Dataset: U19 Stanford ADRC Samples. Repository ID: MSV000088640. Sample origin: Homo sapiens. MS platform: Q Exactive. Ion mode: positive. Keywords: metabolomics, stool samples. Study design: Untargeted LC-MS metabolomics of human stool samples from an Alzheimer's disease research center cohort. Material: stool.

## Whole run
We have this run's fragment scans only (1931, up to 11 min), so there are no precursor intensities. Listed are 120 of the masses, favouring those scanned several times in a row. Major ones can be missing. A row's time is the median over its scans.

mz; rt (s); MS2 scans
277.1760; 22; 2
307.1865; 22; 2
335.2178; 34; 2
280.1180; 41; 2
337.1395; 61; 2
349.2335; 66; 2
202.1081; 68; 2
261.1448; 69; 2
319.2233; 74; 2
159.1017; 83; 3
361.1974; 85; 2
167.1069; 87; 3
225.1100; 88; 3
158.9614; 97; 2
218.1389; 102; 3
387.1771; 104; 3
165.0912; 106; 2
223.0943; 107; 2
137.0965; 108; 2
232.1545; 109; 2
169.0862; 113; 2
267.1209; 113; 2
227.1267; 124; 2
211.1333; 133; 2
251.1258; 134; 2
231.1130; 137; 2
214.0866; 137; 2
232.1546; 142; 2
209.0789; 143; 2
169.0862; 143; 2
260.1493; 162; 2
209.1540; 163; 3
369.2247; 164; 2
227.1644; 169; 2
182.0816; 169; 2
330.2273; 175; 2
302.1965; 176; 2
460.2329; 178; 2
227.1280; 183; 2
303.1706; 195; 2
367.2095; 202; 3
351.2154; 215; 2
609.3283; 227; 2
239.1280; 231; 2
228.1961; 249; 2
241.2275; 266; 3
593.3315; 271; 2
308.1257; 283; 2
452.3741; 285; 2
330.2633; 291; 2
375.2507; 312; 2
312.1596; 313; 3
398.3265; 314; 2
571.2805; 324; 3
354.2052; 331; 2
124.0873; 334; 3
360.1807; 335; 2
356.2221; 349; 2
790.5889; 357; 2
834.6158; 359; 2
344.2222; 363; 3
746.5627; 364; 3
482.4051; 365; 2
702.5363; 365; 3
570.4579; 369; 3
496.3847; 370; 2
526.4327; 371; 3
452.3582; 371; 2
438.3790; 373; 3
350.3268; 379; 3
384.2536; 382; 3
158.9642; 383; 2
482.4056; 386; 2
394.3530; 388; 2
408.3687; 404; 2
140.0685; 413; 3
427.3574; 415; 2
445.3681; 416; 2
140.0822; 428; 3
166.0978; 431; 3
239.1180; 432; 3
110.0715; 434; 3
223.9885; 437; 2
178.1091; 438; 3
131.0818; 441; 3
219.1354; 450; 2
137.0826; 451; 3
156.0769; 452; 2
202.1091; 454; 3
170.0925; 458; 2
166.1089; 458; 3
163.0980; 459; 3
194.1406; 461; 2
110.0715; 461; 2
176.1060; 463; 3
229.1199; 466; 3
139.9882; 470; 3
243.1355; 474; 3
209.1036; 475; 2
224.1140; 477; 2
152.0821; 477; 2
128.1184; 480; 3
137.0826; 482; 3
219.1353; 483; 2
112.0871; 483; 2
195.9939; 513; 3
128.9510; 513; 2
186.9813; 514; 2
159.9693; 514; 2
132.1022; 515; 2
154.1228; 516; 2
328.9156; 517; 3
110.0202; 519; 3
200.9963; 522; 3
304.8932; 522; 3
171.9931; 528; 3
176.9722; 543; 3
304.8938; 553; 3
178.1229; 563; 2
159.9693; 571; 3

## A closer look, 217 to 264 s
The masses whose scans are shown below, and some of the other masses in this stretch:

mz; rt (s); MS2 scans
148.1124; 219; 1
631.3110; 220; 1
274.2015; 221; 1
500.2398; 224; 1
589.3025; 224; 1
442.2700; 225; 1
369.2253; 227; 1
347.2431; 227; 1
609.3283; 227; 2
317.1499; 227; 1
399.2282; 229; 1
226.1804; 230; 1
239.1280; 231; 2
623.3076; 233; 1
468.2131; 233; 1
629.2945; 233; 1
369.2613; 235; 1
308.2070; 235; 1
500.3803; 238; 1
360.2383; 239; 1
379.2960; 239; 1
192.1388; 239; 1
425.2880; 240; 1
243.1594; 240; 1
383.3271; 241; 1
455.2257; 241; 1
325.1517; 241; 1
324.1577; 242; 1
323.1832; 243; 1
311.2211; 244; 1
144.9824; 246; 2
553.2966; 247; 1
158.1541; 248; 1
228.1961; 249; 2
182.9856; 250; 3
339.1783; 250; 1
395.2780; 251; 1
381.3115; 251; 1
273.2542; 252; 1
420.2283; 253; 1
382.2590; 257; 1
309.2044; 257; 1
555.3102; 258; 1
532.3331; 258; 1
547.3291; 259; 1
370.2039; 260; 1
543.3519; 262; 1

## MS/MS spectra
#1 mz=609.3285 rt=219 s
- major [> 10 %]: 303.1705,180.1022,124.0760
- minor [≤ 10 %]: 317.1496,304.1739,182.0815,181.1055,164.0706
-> Best ion formula, uncertain: C33H45N4O7+.
Annotated peaks:
- 124.0760 C7H10NO+
- 180.1022 C10H14NO2+
- 303.1705 C17H23N2O3+

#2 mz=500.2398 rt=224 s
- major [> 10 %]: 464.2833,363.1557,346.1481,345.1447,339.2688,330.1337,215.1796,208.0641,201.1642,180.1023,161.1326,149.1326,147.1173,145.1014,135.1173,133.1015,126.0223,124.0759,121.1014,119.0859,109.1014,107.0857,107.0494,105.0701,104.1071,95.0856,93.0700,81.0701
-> Best ion formula, uncertain: C26H34N3O7+. A better scan would help confirm this.
Annotated peaks:
- 81.0701 C6H9+
- 93.0700 C7H9+
- 95.0856 C7H11+
- 104.1071 C5H14NO+
- 105.0701 C8H9+
- 107.0494 C7H7O+
- 107.0857 C8H11+
- 109.1014 C8H13+
- 119.0859 C9H11+
- 121.1014 C9H13+
- 124.0759 C7H10NO+
- 133.1015 C10H13+
- 135.1173 C10H15+
- 145.1014 C11H13+
- 147.1173 C11H15+
- 149.1326 C11H17+
- 161.1326 C12H17+
- 180.1023 C10H14NO2+
- 201.1642 C15H21+
- 208.0641 C13H8N2O+•
- 215.1796 C16H23+
- 330.1337 C18H20NO5+
- 345.1447 C18H21N2O5+
- 363.1557 C18H23N2O6+

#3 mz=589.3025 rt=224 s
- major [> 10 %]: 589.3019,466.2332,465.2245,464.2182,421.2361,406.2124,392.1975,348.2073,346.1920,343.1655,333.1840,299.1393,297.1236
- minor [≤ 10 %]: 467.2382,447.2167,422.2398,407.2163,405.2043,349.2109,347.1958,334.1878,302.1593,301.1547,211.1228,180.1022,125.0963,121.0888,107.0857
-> C33H41N4O6+; most likely C33H40N4O6 as [M+H]+. No structure assigned. Class: Tetrapyrroles and derivatives.
Possible structures for C33H40N4O6 [M+H]+ (probability):
- CC=C1C(=CC2=NC(=Cc3[nH]c(CC4NC(=O)C(CC)=C4C)c(C)c3CCC(=O)O)C(CCC(=O)O)=C2C)NC(=O)C1C (in silico): 13%
- other: 87%
Annotated peaks:
- 107.0857 C8H11+
- 125.0963 C8H13O+
- 180.1022 C10H14NO2+
- 211.1228 C14H15N2+
- 297.1236 C17H17N2O3+
- 299.1393 C17H19N2O3+
- 301.1547 C17H21N2O3+
- 333.1840 C21H23N3O+•
- 343.1655 C19H23N2O4+
- 346.1920 C22H24N3O+
- 348.2073 C22H26N3O+
- 392.1975 C23H26N3O3+
- 405.2043 C21H29N2O6+
- 406.2124 C24H28N3O3+
- 421.2361 C25H31N3O3+•
- 447.2167 C28H31O5+
- 464.2182 C26H30N3O5+
- 466.2332 C26H32N3O5+
- 589.3019 C33H41N4O6+ (precursor)

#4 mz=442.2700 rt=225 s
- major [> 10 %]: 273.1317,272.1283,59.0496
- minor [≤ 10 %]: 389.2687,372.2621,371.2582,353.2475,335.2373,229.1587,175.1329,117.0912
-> Formula candidates: C25H36N3O4+ 0.39. Low-mass fragments fit 117.0912 C6H13O2+, 59.0496 C3H7O+.

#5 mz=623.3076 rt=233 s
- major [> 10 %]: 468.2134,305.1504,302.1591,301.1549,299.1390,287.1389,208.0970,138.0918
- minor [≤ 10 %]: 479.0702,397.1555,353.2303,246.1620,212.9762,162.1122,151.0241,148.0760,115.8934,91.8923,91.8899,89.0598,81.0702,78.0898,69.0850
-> Best ion formula, uncertain: C33H43N4O8+.
Annotated peaks:
- 81.0702 C6H9+
- 138.0918 C8H12NO+
- 148.0760 C9H10NO+
- 151.0241 C4H7O6+
- 162.1122 C7H16NO3+
- 208.0970 C11H14NO3+
- 287.1389 C16H19N2O3+
- 299.1390 C17H19N2O3+
- 301.1549 C17H21N2O3+
- 305.1504 C16H21N2O4+
- 353.2303 C15H33N2O7+
- 468.2134 C25H30N3O6+

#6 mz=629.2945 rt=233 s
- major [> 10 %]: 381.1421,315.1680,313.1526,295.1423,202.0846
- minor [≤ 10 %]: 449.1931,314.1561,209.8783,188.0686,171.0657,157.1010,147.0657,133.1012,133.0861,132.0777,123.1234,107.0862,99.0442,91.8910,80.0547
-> C33H42N4NaO7+; most likely C33H42N4O7 as [M+Na]+. No structure assigned.
Annotated peaks:
- 107.0862 C8H11+
- 147.0657 C6H11O4+
- 171.0657 C8H11O4+
- 188.0686 C9H11NNaO2+
- 202.0846 C10H13NNaO2+
- 295.1423 C16H20N2NaO2+
- 313.1526 C16H22N2NaO3+

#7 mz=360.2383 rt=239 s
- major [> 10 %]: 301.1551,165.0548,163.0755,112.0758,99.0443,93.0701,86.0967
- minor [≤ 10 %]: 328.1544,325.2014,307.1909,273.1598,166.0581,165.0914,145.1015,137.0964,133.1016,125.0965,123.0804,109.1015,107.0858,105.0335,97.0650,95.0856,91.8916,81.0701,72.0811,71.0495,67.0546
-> Best ion formula, uncertain: C18H34NO6+.
Annotated peaks:
- 67.0546 C5H7+
- 71.0495 C4H7O+
- 72.0811 C4H10N+
- 81.0701 C6H9+
- 86.0967 C5H12N+
- 93.0701 C7H9+
- 95.0856 C7H11+
- 97.0650 C6H9O+
- 99.0443 C5H7O2+
- 105.0335 C7H5O+
- 107.0858 C8H11+
- 109.1015 C8H13+
- 112.0758 C6H10NO+
- 123.0804 C8H11O+
- 125.0965 C8H13O+
- 133.1016 C10H13+
- 137.0964 C9H13O+
- 145.1015 C11H13+
- 163.0755 C10H11O2+
- 165.0548 C9H9O3+
- 165.0914 C10H13O2+
- 307.1909 C18H27O4+ loss of 2 H2O + NH3
- 325.2014 C18H29O5+ loss of H2O + NH3

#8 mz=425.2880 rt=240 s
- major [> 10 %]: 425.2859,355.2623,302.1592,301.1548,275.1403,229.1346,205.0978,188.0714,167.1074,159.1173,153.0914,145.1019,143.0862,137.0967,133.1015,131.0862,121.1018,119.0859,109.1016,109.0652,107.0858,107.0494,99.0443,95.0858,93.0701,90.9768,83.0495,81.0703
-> Low-mass fragments fit 167.1074 C10H15O2+, 159.1173 C12H15+, 153.0914 C9H13O2+, 145.1019 C11H13+, 143.0862 C11H11+, 137.0967 C9H13O+, 133.1015 C10H13+, 131.0862 C10H11+, 121.1018 C9H13+, 119.0859 C9H11+, 109.1016 C8H13+, 109.0652 C7H9O+, 107.0858 C8H11+, 107.0494 C7H7O+, 99.0443 C5H7O2+, 95.0858 C7H11+, 93.0701 C7H9+, 83.0495 C5H7O+, 81.0703 C6H9+.

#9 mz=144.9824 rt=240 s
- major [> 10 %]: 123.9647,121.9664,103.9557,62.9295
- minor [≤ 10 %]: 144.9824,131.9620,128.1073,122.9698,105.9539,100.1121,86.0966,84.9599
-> Likely inorganic or metal-containing ion.

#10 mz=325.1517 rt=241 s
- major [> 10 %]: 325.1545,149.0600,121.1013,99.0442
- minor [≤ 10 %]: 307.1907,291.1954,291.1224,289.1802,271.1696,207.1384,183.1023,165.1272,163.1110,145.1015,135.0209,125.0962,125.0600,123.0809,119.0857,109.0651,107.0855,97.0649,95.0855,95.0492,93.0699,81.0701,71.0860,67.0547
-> Best ion formula, uncertain: C17H22N2NaO3+. Another ion of the same compound would help confirm this.
Annotated peaks:
- 67.0547 C5H7+
- 71.0860 C5H11+
- 81.0701 C6H9+
- 93.0699 C7H9+
- 95.0492 C6H7O+
- 95.0855 C7H11+
- 97.0649 C6H9O+
- 99.0442 C5H7O2+
- 107.0855 C8H11+
- 109.0651 C7H9O+
- 119.0857 C9H11+
- 121.1013 C9H13+
- 123.0809 C8H11O+
- 125.0600 C7H9O2+
- 125.0962 C8H13O+
- 145.1015 C11H13+
- 149.0600 C9H9O2+
- 165.1272 C11H17O+
- 183.1023 C10H15O3+
- 207.1384 C13H19O2+
- 325.1545 C17H22N2NaO3+ (precursor)

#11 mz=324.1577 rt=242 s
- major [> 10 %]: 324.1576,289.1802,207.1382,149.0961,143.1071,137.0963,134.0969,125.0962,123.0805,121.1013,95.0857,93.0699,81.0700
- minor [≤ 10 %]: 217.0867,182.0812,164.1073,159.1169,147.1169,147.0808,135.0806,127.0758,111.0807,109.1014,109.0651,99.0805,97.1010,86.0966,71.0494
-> C18H23NNaO3+; most likely C18H23NO3 as [M+Na]+. No structure assigned. Another ion of the same compound would help confirm this.
Annotated peaks:
- 71.0494 C4H7O+
- 81.0700 C6H9+
- 86.0966 C5H12N+
- 93.0699 C7H9+
- 95.0857 C7H11+
- 97.1010 C7H13+
- 99.0805 C6H11O+
- 109.0651 C7H9O+
- 109.1014 C8H13+
- 111.0807 C7H11O+
- 121.1013 C9H13+
- 123.0805 C8H11O+
- 125.0962 C8H13O+
- 127.0758 C7H11O2+
- 134.0969 C9H12N+
- 135.0806 C9H11O+
- 137.0963 C9H13O+
- 143.1071 C8H15O2+
- 147.0808 C10H11O+
- 147.1169 C11H15+
- 149.0961 C10H13O+
- 159.1169 C12H15+
- 164.1073 C10H14NO+
- 182.0812 C9H12NO3+
- 207.1382 C13H19O2+
- 217.0867 C13H13O3+
- 324.1576 C18H23NNaO3+ (precursor)

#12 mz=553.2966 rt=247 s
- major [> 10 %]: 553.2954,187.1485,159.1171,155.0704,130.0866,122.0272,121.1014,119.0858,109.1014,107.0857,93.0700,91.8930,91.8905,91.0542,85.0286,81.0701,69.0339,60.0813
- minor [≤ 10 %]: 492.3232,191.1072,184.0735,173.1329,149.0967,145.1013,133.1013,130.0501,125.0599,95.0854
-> Formula candidates: C24H45N2O12+ 0.29. Low-mass fragments fit 173.1329 C13H17+, 159.1171 C12H15+, 155.0704 C8H11O3+, 149.0967 C10H13O+, 145.1013 C11H13+, 133.1013 C10H13+, 130.0866 C6H12NO2+, 130.0501 C5H8NO3+, 125.0599 C7H9O2+, 121.1014 C9H13+, 119.0858 C9H11+, 109.1014 C8H13+, 107.0857 C8H11+, 95.0854 C7H11+, 93.0700 C7H9+, 91.0542 C7H7+, 85.0286 C4H5O2+, 81.0701 C6H9+, 69.0339 C4H5O+, 60.0813 C3H10N+. Commonly read as 85.0286 (the acylcarnitine marker), though other structures fit.

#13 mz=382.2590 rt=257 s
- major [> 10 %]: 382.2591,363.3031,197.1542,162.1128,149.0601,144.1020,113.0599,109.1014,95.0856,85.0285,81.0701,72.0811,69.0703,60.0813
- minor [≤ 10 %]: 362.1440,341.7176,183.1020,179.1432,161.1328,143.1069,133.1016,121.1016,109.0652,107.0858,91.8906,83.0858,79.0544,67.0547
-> Best ion formula, uncertain: C21H36NO5+.
Possible structures for C21H32O5 [M+NH4]+ (probability):
- COC(=O)C1(C)CCCC2(C)C3CC4OOC3(C=C4C(C)(C)O)CCC12: 14%
- C=C1CCC2C(C)(CO)C(O)CCC2(C)C1CC=C1C(=O)OCC1OC: 6%
- other: 80%
Annotated peaks:
- 60.0813 C3H10N+
- 67.0547 C5H7+
- 69.0703 C5H9+
- 72.0811 C4H10N+
- 79.0544 C6H7+
- 81.0701 C6H9+
- 83.0858 C6H11+
- 85.0285 C4H5O2+
- 95.0856 C7H11+
- 107.0858 C8H11+
- 109.0652 C7H9O+
- 109.1014 C8H13+
- 113.0599 C6H9O2+
- 121.1016 C9H13+
- 133.1016 C10H13+
- 143.1069 C8H15O2+
- 144.1020 C7H14NO2+
- 149.0601 C9H9O2+
- 161.1328 C12H17+
- 162.1128 C7H16NO3+
- 179.1432 C12H19O+
- 183.1020 C10H15O3+
- 197.1542 C12H21O2+
- 382.2591 C21H36NO5+ (precursor)

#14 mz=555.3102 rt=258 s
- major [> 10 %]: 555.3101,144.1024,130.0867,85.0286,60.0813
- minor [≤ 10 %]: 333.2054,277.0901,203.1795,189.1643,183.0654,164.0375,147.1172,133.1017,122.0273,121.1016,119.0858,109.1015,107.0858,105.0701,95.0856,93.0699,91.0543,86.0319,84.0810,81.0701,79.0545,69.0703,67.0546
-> Formula candidates: C28H47N2O7S+ 0.53. If C28H47N2O7S+: assigned ions: 333.2054 C20H29O4+, 189.1643 C14H21+, 164.0375 C5H10NO3S+, 147.1172 C11H15+, 144.1024 C7H14NO2+, 133.1017 C10H13+, 130.0867 C6H12NO2+, 122.0273 C3H8NO2S+, 121.1016 C9H13+, 119.0858 C9H11+, 105.0701 C8H9+, 95.0856 C7H11+, 93.0699 C7H9+, 91.0543 C7H7+, 85.0286 C4H5O2+, 84.0810 C5H10N+, 81.0701 C6H9+, 79.0545 C6H7+, 67.0546 C5H7+, 60.0813 C3H10N+.

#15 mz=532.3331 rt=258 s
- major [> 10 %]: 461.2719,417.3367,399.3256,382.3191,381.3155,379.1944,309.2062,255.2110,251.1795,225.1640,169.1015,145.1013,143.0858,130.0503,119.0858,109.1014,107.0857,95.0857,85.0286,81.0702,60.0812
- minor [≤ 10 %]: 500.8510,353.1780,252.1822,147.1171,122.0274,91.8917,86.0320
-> Low-mass fragments fit 169.1015 C13H13+, 147.1171 C11H15+, 145.1013 C11H13+, 143.0858 C11H11+, 130.0503 C5H8NO3+, 119.0858 C9H11+, 109.1014 C8H13+, 107.0857 C8H11+, 95.0857 C7H11+, 85.0286 C4H5O2+, 81.0702 C6H9+, 60.0812 C3H10N+. Commonly read as 85.0286 (the acylcarnitine marker), though other structures fit.

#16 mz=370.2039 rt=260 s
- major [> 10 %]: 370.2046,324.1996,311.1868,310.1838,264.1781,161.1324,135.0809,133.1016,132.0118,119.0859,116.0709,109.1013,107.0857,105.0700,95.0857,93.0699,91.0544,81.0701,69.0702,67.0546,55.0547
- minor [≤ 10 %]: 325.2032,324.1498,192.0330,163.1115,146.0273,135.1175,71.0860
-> C19H32NO4S+; most likely C19H31NO4S as [M+H]+. No structure assigned.
Annotated peaks:
- 55.0547 C4H7+
- 67.0546 C5H7+
- 69.0702 C5H9+
- 71.0860 C5H11+
- 81.0701 C6H9+
- 91.0544 C7H7+
- 93.0699 C7H9+
- 95.0857 C7H11+
- 105.0700 C8H9+
- 107.0857 C8H11+
- 109.1013 C8H13+
- 116.0709 C5H10NO2+
- 119.0859 C9H11+
- 132.0118 C4H6NO2S+
- 133.1016 C10H13+
- 135.0809 C9H11O+
- 135.1175 C10H15+
- 146.0273 C5H8NO2S+
- 161.1324 C12H17+
- 163.1115 C11H15O+
- 192.0330 C6H10NO4S+
- 264.1781 C16H26NS+
- 310.1838 C17H28NO2S+ loss of C2H4O2
- 324.1996 C18H30NO2S+ loss of CH2O2
- 370.2046 C19H32NO4S+ (precursor)

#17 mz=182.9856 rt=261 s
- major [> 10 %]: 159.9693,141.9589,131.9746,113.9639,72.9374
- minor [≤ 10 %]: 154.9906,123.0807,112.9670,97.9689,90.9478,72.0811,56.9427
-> Likely inorganic or metal-containing ion.

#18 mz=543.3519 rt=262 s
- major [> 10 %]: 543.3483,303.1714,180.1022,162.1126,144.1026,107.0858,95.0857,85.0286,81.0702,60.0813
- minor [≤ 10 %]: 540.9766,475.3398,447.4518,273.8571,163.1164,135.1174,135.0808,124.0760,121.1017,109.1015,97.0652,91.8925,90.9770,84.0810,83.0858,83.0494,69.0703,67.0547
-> Low-mass fragments fit 162.1126 C7H16NO3+, 144.1026 C7H14NO2+, 135.1174 C10H15+, 121.1017 C9H13+, 109.1015 C8H13+, 107.0858 C8H11+, 95.0857 C7H11+, 85.0286 C4H5O2+, 83.0858 C6H11+, 81.0702 C6H9+, 67.0547 C5H7+, 60.0813 C3H10N+. Commonly read as 85.0286 (the acylcarnitine marker), though other structures fit.

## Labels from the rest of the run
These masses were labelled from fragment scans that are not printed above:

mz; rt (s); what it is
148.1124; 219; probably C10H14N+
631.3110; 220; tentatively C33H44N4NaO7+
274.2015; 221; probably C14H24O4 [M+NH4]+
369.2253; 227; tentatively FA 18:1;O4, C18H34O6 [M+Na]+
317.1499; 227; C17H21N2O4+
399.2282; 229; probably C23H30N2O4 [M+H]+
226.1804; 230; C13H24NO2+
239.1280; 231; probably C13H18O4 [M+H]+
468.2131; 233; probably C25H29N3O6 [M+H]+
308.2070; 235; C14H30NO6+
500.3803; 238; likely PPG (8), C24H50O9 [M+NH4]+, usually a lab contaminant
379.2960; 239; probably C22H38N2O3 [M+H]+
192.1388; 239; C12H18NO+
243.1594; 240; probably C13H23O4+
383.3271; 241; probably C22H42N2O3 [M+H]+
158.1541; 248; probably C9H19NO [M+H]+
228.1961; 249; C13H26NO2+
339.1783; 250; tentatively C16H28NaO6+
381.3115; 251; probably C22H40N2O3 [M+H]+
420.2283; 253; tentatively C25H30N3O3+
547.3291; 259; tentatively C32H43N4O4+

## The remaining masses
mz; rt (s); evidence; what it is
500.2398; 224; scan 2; tentatively C26H34N3O7+
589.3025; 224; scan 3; probably C33H40N4O6 [M+H]+
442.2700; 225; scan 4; not assigned
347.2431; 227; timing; probably [M+H]+ of the molecule that gives 369.2253 (tentatively FA 18:1;O4)
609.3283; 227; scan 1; tentatively C33H45N4O7+
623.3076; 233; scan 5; tentatively C33H43N4O8+
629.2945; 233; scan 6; probably C33H42N4O7 [M+Na]+
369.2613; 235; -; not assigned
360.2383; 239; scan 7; tentatively C18H34NO6+
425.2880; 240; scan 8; not assigned
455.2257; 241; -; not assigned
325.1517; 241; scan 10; tentatively C17H22N2NaO3+
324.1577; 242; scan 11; probably C18H23NO3 [M+Na]+
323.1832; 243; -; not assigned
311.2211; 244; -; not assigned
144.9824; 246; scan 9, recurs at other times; probably an inorganic or metal-containing ion (perhaps background, or a peak's tail)
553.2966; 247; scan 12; not assigned
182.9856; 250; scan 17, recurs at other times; probably an inorganic or metal-containing ion (perhaps background, or a peak's tail)
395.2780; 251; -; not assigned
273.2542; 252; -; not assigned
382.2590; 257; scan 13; tentatively C21H36NO5+
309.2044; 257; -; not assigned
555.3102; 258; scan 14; not assigned
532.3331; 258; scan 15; not assigned
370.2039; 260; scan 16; probably C19H31NO4S [M+H]+
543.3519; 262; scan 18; not assigned

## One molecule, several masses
- At 227 s, 2 masses probably come from one molecule, tentatively FA 18:1;O4 (C18H34O6): 369.2253 [M+Na]+ and 347.2431 [M+H]+.